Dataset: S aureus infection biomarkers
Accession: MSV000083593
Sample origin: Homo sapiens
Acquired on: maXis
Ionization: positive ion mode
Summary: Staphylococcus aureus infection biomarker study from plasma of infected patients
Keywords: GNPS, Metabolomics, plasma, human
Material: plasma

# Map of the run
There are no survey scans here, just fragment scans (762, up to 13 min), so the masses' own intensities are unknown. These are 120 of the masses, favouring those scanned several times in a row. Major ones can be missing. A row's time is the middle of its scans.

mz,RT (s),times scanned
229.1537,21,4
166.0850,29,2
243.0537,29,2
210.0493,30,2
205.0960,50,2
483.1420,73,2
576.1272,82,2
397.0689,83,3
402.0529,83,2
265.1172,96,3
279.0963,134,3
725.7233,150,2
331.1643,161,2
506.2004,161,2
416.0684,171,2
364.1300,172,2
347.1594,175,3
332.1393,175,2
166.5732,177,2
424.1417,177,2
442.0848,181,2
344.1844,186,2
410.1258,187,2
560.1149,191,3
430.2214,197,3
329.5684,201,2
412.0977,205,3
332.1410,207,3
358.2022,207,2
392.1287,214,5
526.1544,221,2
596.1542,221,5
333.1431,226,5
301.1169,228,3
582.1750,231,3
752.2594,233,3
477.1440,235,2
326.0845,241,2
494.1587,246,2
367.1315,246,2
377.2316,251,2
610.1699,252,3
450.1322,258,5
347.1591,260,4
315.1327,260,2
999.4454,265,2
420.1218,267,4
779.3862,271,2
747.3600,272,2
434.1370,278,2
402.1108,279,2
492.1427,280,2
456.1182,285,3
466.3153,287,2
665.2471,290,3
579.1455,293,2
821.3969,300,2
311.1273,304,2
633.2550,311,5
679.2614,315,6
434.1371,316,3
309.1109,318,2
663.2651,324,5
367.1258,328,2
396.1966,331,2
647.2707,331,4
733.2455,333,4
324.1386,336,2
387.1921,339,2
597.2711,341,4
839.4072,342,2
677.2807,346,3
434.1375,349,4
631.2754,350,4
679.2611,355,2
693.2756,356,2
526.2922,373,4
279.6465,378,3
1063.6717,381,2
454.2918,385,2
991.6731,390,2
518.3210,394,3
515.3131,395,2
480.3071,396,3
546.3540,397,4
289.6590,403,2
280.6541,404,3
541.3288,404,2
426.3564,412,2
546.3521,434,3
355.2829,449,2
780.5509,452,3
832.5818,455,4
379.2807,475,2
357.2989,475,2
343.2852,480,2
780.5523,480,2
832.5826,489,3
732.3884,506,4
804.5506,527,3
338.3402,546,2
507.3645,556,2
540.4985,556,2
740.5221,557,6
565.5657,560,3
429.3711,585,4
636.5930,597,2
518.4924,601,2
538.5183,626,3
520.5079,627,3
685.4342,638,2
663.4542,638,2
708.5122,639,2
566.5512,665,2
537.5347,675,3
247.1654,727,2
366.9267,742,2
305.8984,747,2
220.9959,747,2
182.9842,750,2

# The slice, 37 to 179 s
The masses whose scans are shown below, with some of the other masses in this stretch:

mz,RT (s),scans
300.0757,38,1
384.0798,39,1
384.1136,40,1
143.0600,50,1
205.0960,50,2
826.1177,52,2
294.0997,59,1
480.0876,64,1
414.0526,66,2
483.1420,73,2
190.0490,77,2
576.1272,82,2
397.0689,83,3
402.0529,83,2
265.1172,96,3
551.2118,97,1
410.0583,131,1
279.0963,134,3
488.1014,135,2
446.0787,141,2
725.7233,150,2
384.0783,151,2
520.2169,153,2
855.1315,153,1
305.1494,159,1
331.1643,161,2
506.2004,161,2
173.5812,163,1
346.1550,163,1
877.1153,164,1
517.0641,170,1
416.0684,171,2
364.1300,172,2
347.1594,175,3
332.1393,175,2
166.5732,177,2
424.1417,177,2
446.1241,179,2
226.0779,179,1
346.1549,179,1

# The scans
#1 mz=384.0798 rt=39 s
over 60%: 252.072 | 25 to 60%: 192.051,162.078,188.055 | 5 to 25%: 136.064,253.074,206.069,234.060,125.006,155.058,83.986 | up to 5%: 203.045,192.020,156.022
Formula only (level 4): C16H15F2N3O4S, [M+H]+.
Peak formulas, by exact mass:
- 206.069 = C13H8N3+

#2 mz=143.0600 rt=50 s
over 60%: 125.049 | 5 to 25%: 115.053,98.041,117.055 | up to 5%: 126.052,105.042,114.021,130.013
Neutral losses: H2O to 125.049. Small ions: 115.053 C9H7+.

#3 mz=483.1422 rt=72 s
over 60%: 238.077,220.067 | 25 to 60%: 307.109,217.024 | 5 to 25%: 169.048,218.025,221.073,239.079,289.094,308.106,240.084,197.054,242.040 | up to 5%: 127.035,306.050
Tentatively O=C(O)C1OC(OC(Cn2cncn2)(Cn2cncn2)c2ccc(F)cc2F)C(O)C(O)C1O or a related isomer (C19H20F2N6O7, [M+H]+). Estimated probability 0.69. Class: Organooxygen compounds.
Peak formulas, by exact mass:
- 307.109 = C13H13F2N6O+
- 169.048 = C8H9O4+

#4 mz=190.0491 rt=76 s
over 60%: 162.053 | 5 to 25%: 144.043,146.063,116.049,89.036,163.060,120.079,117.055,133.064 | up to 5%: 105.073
Ion formula probably C10H8NO3+. The call may need more than this one scan. Estimated probability 0.73.
Peak formulas, by exact mass:
- 162.053 = C9H8NO2+ (loss of CO)
- 144.043 = C9H6NO+ (loss of CH2O2)
- 116.049 = C8H6N+ (loss of C2H2O3)
Ranked candidates for C10H7NO3 [M+H]+:
- 41% Kynurenic acid, O=C(O)c1cc(=O)c2ccccc2[nH]1
- 3% 8-hydroxy-2-quinolinecarboxylic acid, O=C(O)c1ccc2cccc(O)c2n1
- 56% other

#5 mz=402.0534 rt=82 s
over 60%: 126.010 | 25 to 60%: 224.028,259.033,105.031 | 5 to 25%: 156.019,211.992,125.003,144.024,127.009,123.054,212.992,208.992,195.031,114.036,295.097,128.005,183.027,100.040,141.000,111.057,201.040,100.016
Tentatively CON=C(C(=O)NC(C(=O)O)C1NC(C(=O)O)=CCS1)c1csc(N)n1 (C13H15N5O6S2, [M+H]+). Estimated probability 0.57. Class: Lactams.
Peak formulas, by exact mass:
- 259.033 = C12H7N2O5+
- 141.000 = C6H5O2S+
- 125.003 = C4H3N3S+•
- 123.054 = C6H7N2O+
- 114.036 = C5H8NS+
- 105.031 = C5H3N3+•
Ranked candidates for C13H15N5O6S2 [M+H]+:
- 57% CON=C(C(=O)NC(C(=O)O)C1NC(C(=O)O)=CCS1)c1csc(N)n1
- 43% other

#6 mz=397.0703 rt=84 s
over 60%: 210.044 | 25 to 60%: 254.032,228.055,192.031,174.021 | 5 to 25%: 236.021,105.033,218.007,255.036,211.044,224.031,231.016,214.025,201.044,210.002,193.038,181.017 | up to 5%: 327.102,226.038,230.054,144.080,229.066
Tentative formulas, best first: C16H17N2O8S+, score 0.15.

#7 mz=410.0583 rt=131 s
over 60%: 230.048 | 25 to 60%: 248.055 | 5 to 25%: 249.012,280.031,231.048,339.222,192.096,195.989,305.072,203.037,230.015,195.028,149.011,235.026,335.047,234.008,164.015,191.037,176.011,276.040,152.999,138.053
Tentative formulas, best first: C12H17N3O11P+, score 0.31.

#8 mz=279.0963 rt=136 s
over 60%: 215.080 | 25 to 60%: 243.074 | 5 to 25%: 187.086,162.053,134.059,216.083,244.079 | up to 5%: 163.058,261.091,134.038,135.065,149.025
C13H15N2O5+; most likely C13H14N2O5 as [M+H]+. No structure assigned. Estimated probability 0.84.
Peak formulas, by exact mass:
- 243.074 = C13H11N2O3+ (loss of 2 H2O)
- 215.080 = C12H11N2O2+ (loss of CH2O2 + H2O)
- 187.086 = C11H11N2O+ (loss of C2H4O4)
- 162.053 = C9H8NO2+
- 134.059 = C8H8NO+

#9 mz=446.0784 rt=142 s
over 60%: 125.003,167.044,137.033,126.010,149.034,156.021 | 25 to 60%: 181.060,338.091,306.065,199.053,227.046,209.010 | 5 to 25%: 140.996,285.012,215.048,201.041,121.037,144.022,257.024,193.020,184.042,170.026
C15H20N5O7S2+; most likely C15H19N5O7S2 as [M+H]+. No structure assigned. Estimated probability 0.89.
Peak formulas, by exact mass:
- 227.046 = C9H11N2O3S+
- 215.048 = C8H11N2O3S+
- 209.010 = C6H9O6S+
- 201.041 = C5H13O6S+
- 199.053 = C8H11N2O2S+
- 184.042 = C8H10NO2S+
- 181.060 = C8H9N2O3+
- 170.026 = C7H8NO2S+
- 167.044 = C7H7N2O3+
- 156.021 = C5H6N3OS+
- 149.034 = C7H5N2O2+
- 144.022 = C4H6N3OS+
- 137.033 = C6H5N2O2+
- 125.003 = C4H3N3S+•

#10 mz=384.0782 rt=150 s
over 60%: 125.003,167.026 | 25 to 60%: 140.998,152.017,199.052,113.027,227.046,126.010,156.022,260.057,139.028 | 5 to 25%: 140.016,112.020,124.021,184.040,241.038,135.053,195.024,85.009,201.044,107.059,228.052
Ion formula probably C14H18N5O4S2+. Estimated probability 0.66.
Peak formulas, by exact mass:
- 260.057 = C11H10N5OS+
- 241.038 = C8H9N4O3S+
- 227.046 = C9H11N2O3S+
- 199.052 = C8H11N2O2S+
- 184.040 = C6H8N4OS+•
- 167.026 = C7H7N2OS+
- 156.022 = C5H6N3OS+
- 140.998 = C4H3N3OS+•
- 140.016 = C6H6NOS+
- 125.003 = C4H3N3S+•
- 124.021 = C6H6NS+
- 112.020 = C5H6NS+
- 107.059 = C6H7N2+

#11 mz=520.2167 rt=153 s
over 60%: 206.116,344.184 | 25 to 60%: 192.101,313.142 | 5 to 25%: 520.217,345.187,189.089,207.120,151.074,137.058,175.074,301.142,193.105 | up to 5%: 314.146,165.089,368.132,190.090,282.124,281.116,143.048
C26H34NO10+; most likely C26H33NO10 as [M+H]+. No structure assigned. Estimated probability 0.98. Class: Isoquinolines and derivatives.
Peak formulas, by exact mass:
- 520.217 = C26H34NO10+ precursor
- 344.184 = C20H26NO4+
- 313.142 = C19H21O4+
- 301.142 = C18H21O4+
- 206.116 = C12H16NO2+
- 192.101 = C11H14NO2+
- 189.089 = C12H13O2+
- 175.074 = C11H11O2+
- 151.074 = C9H11O2+
- 137.058 = C8H9O2+

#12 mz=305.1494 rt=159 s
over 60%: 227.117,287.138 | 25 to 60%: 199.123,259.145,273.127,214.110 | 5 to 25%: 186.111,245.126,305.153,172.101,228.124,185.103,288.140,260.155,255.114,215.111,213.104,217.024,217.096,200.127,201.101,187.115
Ion formula probably C16H21N2O4+. Estimated probability 0.58.
Peak formulas, by exact mass:
- 287.138 = C16H19N2O3+ (loss of H2O)
- 245.126 = C14H17N2O2+ (loss of C2H4O2)
- 228.124 = C14H16N2O+•
- 227.117 = C14H15N2O+ (loss of C2H6O3)
- 217.096 = C12H13N2O2+ (loss of C4H8O2)
- 201.101 = C12H13N2O+
- 199.123 = C13H15N2+
- 186.111 = C9H16NO3+

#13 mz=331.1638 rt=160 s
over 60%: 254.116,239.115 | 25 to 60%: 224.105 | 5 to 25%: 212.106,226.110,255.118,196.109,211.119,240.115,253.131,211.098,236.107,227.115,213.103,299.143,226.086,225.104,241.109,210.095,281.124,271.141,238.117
Ion formula probably C18H23N2O4+. Estimated probability 0.69.
Peak formulas, by exact mass:
- 271.141 = C16H19N2O2+ (loss of C2H4O2)
- 254.116 = C16H16NO2+ (loss of C2H7NO2)
- 253.131 = C16H17N2O+ (loss of C2H6O3)
- 239.115 = C15H15N2O+ (loss of C3H8O3)
- 236.107 = C16H14NO+
- 227.115 = C11H17NO4+•
- 226.086 = C14H12NO2+
- 224.105 = C15H14NO+
- 212.106 = C14H14NO+
- 211.119 = C11H17NO3+•
- 211.098 = C14H13NO+•
- 196.109 = C11H16O3+•

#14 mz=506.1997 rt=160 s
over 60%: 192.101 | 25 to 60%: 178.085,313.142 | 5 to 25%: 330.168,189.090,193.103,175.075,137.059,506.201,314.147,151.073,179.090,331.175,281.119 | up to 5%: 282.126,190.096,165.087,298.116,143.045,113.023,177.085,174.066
C25H32NO10+; most likely C25H31NO10 as [M+H]+. No structure assigned. Estimated probability 0.97. Class: Isoquinolines and derivatives.
Peak formulas, by exact mass:
- 506.201 = C25H32NO10+ precursor
- 330.168 = C19H24NO4+
- 313.142 = C19H21O4+
- 281.119 = C11H21O8+
- 192.101 = C11H14NO2+
- 189.090 = C12H13O2+
- 178.085 = C10H12NO2+
- 137.059 = C8H9O2+

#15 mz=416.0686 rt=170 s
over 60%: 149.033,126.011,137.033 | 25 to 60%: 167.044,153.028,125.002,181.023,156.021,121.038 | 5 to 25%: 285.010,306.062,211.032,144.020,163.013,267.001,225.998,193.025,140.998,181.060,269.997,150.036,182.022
C14H18N5O6S2+; most likely C14H17N5O6S2 as [M+H]+. No structure assigned. Estimated probability 0.94.
Peak formulas, by exact mass:
- 306.062 = C12H12N5O3S+
- 285.010 = C9H9N4O3S2+
- 269.997 = C9H8N3O3S2+
- 225.998 = C9H8NO2S2+
- 181.060 = C8H9N2O3+
- 181.023 = C7H5N2O4+
- 167.044 = C7H7N2O3+
- 156.021 = C5H6N3OS+
- 153.028 = C6H5N2O3+
- 149.033 = C7H5N2O2+
- 140.998 = C4H3N3OS+•
- 137.033 = C6H5N2O2+
- 126.011 = C4H4N3S+
- 121.038 = C6H5N2O+
Ranked candidates for C14H17N5O6S2 [M+H]+:
- 6% CON=C(C(=O)NC(C(=O)O)C1NC(C(=O)O)=C(C)CS1)c1csc(N)n1 (in silico)
- 5% CON=C(C(=O)NC1C(=O)N2C1SCC(CO)C2C(=O)O)c1csc(N)n1 (in silico)
- 4% CON=C(C(=O)NC(C(=O)OC)C1NC(C(=O)O)=CCS1)c1csc(N)n1
- 3% CON=C(C(=O)NC(C(=O)O)C1NC2C(=O)OCC2CS1)c1csc(N)n1
- 82% other

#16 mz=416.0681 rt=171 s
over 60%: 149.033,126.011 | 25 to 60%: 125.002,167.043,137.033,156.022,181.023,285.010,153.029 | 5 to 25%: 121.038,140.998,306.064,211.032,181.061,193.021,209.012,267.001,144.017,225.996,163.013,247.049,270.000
C14H18N5O6S2+; most likely C14H17N5O6S2 as [M+H]+. No structure assigned. Estimated probability 0.95.
Peak formulas, by exact mass:
- 306.064 = C12H12N5O3S+
- 285.010 = C9H9N4O3S2+
- 267.001 = C11H9NO3S2+•
- 209.012 = C7H5N4O2S+
- 181.061 = C8H9N2O3+
- 181.023 = C7H5N2O4+
- 156.022 = C5H6N3OS+
- 153.029 = C6H5N2O3+
- 149.033 = C7H5N2O2+
- 140.998 = C4H3N3OS+•
- 137.033 = C6H5N2O2+
- 126.011 = C4H4N3S+
- 125.002 = C4H3N3S+•
Ranked candidates for C14H17N5O6S2 [M+H]+:
- 6% CON=C(C(=O)NC(C(=O)O)C1NC(C(=O)O)=C(C)CS1)c1csc(N)n1 (in silico)
- 5% CON=C(C(=O)NC1C(=O)N2C1SCC(CO)C2C(=O)O)c1csc(N)n1 (in silico)
- 4% CON=C(C(=O)NC(C(=O)OC)C1NC(C(=O)O)=CCS1)c1csc(N)n1
- 3% CON=C(C(=O)NC(C(=O)O)C1NC2C(=O)OCC2CS1)c1csc(N)n1
- 82% other

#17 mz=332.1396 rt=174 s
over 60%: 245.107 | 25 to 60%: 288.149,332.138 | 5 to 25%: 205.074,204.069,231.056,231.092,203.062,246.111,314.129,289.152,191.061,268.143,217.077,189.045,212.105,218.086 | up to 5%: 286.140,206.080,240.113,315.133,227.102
C17H19FN3O3+; most likely C17H18FN3O3 as [M+H]+. No structure assigned. Estimated probability 0.95. Class: Quinolines and derivatives.
Peak formulas, by exact mass:
- 332.138 = C17H19FN3O3+ precursor
- 314.129 = C17H17FN3O2+ (loss of H2O)
- 288.149 = C16H19FN3O+ (loss of CO2)
- 231.056 = C12H8FN2O2+
- 217.077 = C12H10FN2O+
- 212.105 = C14H14NO+
- 204.069 = C11H9FN2O+•
- 191.061 = C10H8FN2O+
- 189.045 = C10H6FN2O+

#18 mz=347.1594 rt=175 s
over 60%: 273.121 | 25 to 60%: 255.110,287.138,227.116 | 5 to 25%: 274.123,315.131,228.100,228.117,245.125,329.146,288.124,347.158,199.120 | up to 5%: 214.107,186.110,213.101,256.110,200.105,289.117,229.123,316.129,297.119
C18H23N2O5+; most likely C18H22N2O5 as [M+H]+. No structure assigned. Estimated probability 0.94.
Peak formulas, by exact mass:
- 347.158 = C18H23N2O5+ precursor
- 329.146 = C18H21N2O4+ (loss of H2O)
- 315.131 = C17H19N2O4+ (loss of CH4O)
- 287.138 = C16H19N2O3+ (loss of C2H4O2)
- 273.121 = C15H17N2O3+ (loss of C3H6O2)
- 255.110 = C15H15N2O2+ (loss of C3H8O3)
- 245.125 = C14H17N2O2+
- 228.100 = C14H14NO2+
- 227.116 = C14H15N2O+
- 214.107 = C10H16NO4+
- 213.101 = C13H13N2O+

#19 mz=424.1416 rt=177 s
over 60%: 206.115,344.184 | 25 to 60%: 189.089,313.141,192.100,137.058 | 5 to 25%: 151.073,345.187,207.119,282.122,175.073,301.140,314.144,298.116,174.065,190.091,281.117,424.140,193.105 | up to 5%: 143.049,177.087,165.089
C20H26NO7S+; most likely C20H25NO7S as [M+H]+. No structure assigned. Estimated probability 0.95.
Peak formulas, by exact mass:
- 424.140 = C20H26NO7S+ precursor
- 344.184 = C20H26NO4+ (loss of SO3)
- 313.141 = C19H21O4+
- 301.140 = C18H21O4+
- 282.122 = C18H18O3+•
- 281.117 = C18H17O3+
- 206.115 = C12H16NO2+
- 192.100 = C11H14NO2+
- 189.089 = C12H13O2+
- 165.089 = C10H13O2+
- 151.073 = C9H11O2+
- 143.049 = C10H7O+
- 137.058 = C8H9O2+
Ranked candidates for C20H25NO7S [M+H]+:
- 7% COc1cc2c(cc1OC)C(Cc1ccc(OC)c(OS(=O)(=O)O)c1)N(C)CC2 (in silico)
- 3% COc1cc2c(cc1OC)C(Cc1ccc(OS(=O)(=O)O)c(OC)c1)N(C)CC2 (in silico)
- 90% other

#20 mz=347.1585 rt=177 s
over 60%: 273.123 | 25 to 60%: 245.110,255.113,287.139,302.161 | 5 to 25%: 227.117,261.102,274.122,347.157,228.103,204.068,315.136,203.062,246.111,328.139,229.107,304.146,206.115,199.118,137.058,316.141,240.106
Ion formula probably C18H23N2O5+. This scan alone may not settle the call. Estimated probability 0.65.
Peak formulas, by exact mass:
- 347.157 = C18H23N2O5+ precursor
- 302.161 = C17H22N2O3+•
- 287.139 = C16H19N2O3+ (loss of C2H4O2)
- 273.123 = C15H17N2O3+ (loss of C3H6O2)
- 261.102 = C17H13N2O+
- 255.113 = C15H15N2O2+ (loss of C3H8O3)
- 229.107 = C11H17O5+
- 227.117 = C14H15N2O+
- 206.115 = C12H16NO2+
- 137.058 = C8H9O2+

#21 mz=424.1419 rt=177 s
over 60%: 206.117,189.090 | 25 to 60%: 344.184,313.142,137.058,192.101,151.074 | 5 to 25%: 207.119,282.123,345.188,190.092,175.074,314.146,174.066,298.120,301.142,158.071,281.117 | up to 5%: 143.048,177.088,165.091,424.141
C20H26NO7S+; most likely C20H25NO7S as [M+H]+. No structure assigned. Estimated probability 0.95.
Peak formulas, by exact mass:
- 424.141 = C20H26NO7S+ precursor
- 344.184 = C20H26NO4+ (loss of SO3)
- 313.142 = C19H21O4+
- 301.142 = C18H21O4+
- 282.123 = C18H18O3+•
- 206.117 = C12H16NO2+
- 192.101 = C11H14NO2+
- 189.090 = C12H13O2+
- 175.074 = C11H11O2+
- 165.091 = C10H13O2+
- 151.074 = C9H11O2+
- 143.048 = C10H7O+
- 137.058 = C8H9O2+
Ranked candidates for C20H25NO7S [M+H]+:
- 7% COc1cc2c(cc1OC)C(Cc1ccc(OC)c(OS(=O)(=O)O)c1)N(C)CC2 (in silico)
- 3% COc1cc2c(cc1OC)C(Cc1ccc(OS(=O)(=O)O)c(OC)c1)N(C)CC2 (in silico)
- 90% other

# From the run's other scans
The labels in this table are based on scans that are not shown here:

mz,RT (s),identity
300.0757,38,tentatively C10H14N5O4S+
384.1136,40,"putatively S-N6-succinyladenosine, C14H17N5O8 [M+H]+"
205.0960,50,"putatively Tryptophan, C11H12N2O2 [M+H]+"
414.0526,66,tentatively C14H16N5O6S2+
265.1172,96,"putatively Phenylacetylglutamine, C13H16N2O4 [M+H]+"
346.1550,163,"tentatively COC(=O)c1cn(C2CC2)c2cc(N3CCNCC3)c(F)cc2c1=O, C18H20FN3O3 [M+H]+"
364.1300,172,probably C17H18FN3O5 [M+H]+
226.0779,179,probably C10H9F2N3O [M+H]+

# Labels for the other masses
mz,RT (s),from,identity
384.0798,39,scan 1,probably C16H15F2N3O4S [M+H]+
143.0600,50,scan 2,not assigned
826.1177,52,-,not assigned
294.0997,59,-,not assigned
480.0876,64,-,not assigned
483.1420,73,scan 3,"tentatively O=C(O)C1OC(OC(Cn2cncn2)(Cn2cncn2)c2ccc(F)cc2F)C(O)C(O)C1O or an isomer, C19H20F2N6O7 [M+H]+"
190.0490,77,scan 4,tentatively C10H8NO3+
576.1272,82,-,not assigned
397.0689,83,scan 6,not assigned
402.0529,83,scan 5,"tentatively CON=C(C(=O)NC(C(=O)O)C1NC(C(=O)O)=CCS1)c1csc(N)n1, C13H15N5O6S2 [M+H]+"
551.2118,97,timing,probably [2M+Na]+ of the molecule that gives 265.1172 (putatively Phenylacetylglutamine)
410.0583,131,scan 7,not assigned
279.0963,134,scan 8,probably C13H14N2O5 [M+H]+
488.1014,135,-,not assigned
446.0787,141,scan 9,probably C15H19N5O7S2 [M+H]+
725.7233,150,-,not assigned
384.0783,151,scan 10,tentatively C14H18N5O4S2+
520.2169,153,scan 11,probably C26H33NO10 [M+H]+
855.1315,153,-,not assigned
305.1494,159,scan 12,tentatively C16H21N2O4+
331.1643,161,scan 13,tentatively C18H23N2O4+
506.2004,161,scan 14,probably C25H31NO10 [M+H]+
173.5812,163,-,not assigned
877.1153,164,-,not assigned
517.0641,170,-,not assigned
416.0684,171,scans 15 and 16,probably C14H17N5O6S2 [M+H]+
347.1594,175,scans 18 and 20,probably C18H22N2O5 [M+H]+
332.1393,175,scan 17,probably C17H18FN3O3 [M+H]+
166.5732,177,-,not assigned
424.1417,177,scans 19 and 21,probably C20H25NO7S [M+H]+
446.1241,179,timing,probably [M+Na]+ of the molecule that gives 424.1417 (C20H25NO7S)
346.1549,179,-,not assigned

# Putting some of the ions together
- At 96 s, 2 masses probably come from one molecule, putatively Phenylacetylglutamine (C13H16N2O4): 265.1172 [M+H]+ and 551.2118 [2M+Na]+.
- At 177 s, 2 masses probably come from one molecule, C20H25NO7S: 424.1417 [M+H]+ and 446.1241 [M+Na]+.